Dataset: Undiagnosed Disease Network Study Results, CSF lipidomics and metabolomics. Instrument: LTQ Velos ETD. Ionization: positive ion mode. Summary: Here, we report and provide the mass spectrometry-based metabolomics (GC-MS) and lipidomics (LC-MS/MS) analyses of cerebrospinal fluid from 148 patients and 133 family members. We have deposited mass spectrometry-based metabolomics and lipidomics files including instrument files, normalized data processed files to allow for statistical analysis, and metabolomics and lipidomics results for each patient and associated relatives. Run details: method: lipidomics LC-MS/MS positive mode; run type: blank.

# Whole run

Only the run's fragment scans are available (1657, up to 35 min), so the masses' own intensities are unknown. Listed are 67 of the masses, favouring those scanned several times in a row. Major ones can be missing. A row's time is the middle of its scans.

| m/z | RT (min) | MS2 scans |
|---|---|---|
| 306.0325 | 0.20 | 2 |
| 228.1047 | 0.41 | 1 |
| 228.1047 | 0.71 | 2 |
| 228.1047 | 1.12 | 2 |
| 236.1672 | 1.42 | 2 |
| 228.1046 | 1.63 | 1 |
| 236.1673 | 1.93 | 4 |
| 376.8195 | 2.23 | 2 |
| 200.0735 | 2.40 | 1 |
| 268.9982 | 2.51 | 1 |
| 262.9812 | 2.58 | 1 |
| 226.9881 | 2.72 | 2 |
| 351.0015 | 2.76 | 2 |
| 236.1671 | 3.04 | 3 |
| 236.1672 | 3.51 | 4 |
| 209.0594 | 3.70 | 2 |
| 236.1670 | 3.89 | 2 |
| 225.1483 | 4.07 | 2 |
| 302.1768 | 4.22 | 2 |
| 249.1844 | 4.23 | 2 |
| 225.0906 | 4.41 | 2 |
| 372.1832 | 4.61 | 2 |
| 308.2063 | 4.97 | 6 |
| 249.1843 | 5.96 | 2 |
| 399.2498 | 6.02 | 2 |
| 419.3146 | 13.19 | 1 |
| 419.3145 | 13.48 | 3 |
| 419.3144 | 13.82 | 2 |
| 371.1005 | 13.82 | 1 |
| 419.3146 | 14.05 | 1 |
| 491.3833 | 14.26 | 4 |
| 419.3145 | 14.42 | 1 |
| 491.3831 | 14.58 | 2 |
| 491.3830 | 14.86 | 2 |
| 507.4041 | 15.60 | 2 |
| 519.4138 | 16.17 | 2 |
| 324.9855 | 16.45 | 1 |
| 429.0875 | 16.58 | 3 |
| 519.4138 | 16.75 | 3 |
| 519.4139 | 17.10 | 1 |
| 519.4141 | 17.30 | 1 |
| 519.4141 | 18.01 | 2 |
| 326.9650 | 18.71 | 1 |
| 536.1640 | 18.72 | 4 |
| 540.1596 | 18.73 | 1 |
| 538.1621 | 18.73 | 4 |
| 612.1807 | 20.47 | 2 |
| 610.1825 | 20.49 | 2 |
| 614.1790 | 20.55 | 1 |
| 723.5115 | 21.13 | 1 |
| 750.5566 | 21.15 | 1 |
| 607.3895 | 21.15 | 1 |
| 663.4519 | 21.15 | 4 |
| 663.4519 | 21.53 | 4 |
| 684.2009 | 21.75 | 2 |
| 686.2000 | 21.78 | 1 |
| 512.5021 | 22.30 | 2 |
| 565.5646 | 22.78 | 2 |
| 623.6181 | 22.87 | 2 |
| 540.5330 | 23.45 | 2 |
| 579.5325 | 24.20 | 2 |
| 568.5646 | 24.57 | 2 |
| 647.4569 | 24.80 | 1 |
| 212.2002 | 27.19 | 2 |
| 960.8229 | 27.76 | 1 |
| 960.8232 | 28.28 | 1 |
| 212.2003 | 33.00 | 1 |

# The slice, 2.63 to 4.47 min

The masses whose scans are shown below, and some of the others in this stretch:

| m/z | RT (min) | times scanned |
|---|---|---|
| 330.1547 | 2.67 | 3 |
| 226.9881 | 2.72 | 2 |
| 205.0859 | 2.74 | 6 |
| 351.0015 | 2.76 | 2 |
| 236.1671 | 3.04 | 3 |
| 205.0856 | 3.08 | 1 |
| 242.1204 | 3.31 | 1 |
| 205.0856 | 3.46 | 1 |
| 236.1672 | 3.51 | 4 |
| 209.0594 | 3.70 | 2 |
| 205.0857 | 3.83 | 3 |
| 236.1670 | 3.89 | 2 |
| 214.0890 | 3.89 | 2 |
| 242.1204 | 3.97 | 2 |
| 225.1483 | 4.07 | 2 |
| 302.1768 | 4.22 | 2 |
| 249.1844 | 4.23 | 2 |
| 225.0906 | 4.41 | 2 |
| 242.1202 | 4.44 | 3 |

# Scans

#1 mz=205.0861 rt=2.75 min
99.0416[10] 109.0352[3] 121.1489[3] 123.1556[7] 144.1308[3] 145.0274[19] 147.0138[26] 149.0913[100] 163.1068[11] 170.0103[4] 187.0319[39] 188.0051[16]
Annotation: Composition C12H13O3+; not identified further. This scan alone may not settle the call. Much of the strong signal is not assigned to this ion.

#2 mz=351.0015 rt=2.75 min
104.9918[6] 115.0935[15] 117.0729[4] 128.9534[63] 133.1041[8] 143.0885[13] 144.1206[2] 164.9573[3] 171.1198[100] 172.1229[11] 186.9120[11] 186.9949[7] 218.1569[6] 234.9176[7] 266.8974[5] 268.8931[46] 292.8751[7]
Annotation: Probably not a sample metabolite as such: salt cluster ion, C8H12O8Na5+. This scan alone may not settle the call.

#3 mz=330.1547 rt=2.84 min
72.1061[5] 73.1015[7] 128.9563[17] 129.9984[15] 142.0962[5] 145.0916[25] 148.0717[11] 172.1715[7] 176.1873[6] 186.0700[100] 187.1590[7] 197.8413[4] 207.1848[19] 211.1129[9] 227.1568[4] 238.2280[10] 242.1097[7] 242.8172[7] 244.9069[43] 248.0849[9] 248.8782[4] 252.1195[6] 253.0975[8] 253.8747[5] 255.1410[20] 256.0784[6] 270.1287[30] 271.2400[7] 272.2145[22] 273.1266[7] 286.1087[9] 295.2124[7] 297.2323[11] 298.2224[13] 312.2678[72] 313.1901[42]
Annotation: By mass alone: 172.1715 C10H22NO+, 73.1015 C5H13+.

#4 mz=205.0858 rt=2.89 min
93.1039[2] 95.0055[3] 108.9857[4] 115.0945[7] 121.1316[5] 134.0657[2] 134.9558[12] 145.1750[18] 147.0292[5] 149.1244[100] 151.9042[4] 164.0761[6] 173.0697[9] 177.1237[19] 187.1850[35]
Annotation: Tentative composition C12H13O3+. This scan alone may not settle the call. Much of the strong signal is not assigned to this ion.

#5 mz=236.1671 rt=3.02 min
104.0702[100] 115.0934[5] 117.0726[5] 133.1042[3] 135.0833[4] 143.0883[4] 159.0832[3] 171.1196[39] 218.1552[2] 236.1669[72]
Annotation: By mass alone: 104.0702 C4H10NO2+. Tentative formulas, best first: C11H26NO2S+, score 0.29.

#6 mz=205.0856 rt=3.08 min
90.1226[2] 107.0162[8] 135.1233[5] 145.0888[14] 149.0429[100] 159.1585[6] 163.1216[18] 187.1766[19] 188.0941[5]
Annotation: Tentative composition C12H13O3+. This scan alone may not settle the call. Much of the strong signal is not assigned to this ion.

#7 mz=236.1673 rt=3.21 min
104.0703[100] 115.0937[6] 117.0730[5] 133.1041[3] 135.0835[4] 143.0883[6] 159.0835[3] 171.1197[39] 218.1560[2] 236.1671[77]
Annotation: Tentative formulas, best first: C11H26NO2S+, score 0.77. If right, neutral C11H25NO2S, [M+H]+. If C11H26NO2S+: fragments: 171.1197 C10H19S+, 143.0883 C8H15S+, 117.0730 C6H13S+, 104.0703 C4H10NO2+.

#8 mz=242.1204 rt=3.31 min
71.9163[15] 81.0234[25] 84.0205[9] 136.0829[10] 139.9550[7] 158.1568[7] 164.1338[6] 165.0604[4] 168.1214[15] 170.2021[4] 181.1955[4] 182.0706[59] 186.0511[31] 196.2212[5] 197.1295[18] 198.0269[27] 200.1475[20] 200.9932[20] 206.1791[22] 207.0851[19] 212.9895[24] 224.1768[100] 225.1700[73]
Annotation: Neutral losses: H2O + NH3 to 207.0851, C2H2O3 to 168.1214.

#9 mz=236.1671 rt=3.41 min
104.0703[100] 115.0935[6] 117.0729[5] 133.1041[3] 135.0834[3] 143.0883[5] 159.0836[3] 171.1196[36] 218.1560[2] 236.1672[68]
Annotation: Tentative formulas, best first: C11H26NO2S+, score 0.72. If right, neutral C11H25NO2S, [M+H]+. If C11H26NO2S+: peaks explained: 171.1196 C10H19S+, 143.0883 C8H15S+, 117.0729 C6H13S+, 104.0703 C4H10NO2+.

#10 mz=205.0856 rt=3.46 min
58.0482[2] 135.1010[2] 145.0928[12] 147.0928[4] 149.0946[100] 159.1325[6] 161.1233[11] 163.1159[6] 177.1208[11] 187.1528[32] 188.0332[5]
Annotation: Tentative composition C12H13O3+. This scan alone may not settle the call.

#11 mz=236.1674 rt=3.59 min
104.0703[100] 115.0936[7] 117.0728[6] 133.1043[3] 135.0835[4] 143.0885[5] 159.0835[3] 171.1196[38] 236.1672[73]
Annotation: Tentative formulas, best first: C11H26NO2S+, score 0.77. If right, neutral C11H25NO2S, [M+H]+. If C11H26NO2S+: fragments: 171.1196 C10H19S+, 143.0885 C8H15S+, 135.0835 C6H15OS+, 117.0728 C6H13S+, 104.0703 C4H10NO2+.

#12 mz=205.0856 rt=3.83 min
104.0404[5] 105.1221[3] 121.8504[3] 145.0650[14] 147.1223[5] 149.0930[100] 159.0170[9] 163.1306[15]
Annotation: Tentative composition C12H13O3+. This scan alone may not settle the call. Much of the strong signal is not assigned to this ion.

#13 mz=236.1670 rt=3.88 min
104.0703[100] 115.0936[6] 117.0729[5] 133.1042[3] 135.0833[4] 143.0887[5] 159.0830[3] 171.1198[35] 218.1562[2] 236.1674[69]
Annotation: Tentative formulas, best first: C11H26NO2S+, score 0.72. If right, neutral C11H25NO2S, [M+H]+. If C11H26NO2S+: peaks explained: 171.1198 C10H19S+, 143.0887 C8H15S+, 117.0729 C6H13S+, 104.0703 C4H10NO2+.

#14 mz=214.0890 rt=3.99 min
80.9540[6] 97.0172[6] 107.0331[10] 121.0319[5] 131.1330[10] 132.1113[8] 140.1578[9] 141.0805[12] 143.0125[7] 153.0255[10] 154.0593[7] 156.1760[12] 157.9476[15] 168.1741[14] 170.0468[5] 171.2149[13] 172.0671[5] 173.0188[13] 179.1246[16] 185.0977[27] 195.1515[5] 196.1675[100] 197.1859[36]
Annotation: No annotation.

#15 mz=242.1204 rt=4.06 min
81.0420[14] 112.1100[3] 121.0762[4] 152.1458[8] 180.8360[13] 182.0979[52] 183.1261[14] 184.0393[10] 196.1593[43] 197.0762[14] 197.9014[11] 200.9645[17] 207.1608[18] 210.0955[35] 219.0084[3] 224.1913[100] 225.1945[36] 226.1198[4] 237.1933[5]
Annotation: Neutral losses: CH4O to 210.0955, C2H4O2 to 182.0979.

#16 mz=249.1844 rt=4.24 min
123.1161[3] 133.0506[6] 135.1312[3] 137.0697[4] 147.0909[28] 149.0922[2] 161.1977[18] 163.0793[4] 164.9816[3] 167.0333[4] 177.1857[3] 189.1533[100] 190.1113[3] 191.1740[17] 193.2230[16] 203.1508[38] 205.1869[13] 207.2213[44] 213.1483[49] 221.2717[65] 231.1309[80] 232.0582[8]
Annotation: Composition C16H25O2+; not identified further. This scan alone may not settle the call. Much of the strong signal is not assigned to this ion.

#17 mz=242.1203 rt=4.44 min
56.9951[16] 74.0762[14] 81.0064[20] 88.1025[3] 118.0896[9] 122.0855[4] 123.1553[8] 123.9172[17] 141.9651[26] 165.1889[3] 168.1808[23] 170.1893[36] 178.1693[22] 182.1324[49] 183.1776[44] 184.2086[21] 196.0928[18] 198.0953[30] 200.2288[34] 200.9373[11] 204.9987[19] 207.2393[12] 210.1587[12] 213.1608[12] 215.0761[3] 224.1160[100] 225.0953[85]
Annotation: Neutral losses: NH3 to 225.0953.

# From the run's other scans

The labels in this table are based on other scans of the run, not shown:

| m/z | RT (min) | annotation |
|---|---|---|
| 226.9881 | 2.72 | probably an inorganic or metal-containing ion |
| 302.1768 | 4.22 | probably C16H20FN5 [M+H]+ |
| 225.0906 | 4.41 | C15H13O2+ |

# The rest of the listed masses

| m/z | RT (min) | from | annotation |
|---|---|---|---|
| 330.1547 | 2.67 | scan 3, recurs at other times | no label (perhaps background, or a peak's tail) |
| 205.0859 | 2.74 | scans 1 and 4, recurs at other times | probably C12H13O3+ (the spectrum may be mixed) (perhaps background, or a peak's tail) |
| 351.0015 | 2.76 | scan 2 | probably a salt cluster ion |
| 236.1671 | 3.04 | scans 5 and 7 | no label |
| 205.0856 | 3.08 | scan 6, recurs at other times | tentatively C12H13O3+ (the spectrum may be mixed) (perhaps background, or a peak's tail) |
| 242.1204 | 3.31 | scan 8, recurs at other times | no label (perhaps background, or a peak's tail) |
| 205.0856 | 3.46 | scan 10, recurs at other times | tentatively C12H13O3+ (perhaps background, or a peak's tail) |
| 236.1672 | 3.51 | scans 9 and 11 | no label |
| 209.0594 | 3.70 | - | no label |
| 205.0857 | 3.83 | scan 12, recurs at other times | tentatively C12H13O3+ (the spectrum may be mixed) (perhaps background, or a peak's tail) |
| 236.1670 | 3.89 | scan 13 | no label |
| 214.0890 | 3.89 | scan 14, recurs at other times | no label (perhaps background, or a peak's tail) |
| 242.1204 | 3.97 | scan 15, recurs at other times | no label (perhaps background, or a peak's tail) |
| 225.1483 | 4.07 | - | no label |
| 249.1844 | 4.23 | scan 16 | probably C16H25O2+ (the spectrum may be mixed) |
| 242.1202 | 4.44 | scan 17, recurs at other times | no label (perhaps background, or a peak's tail) |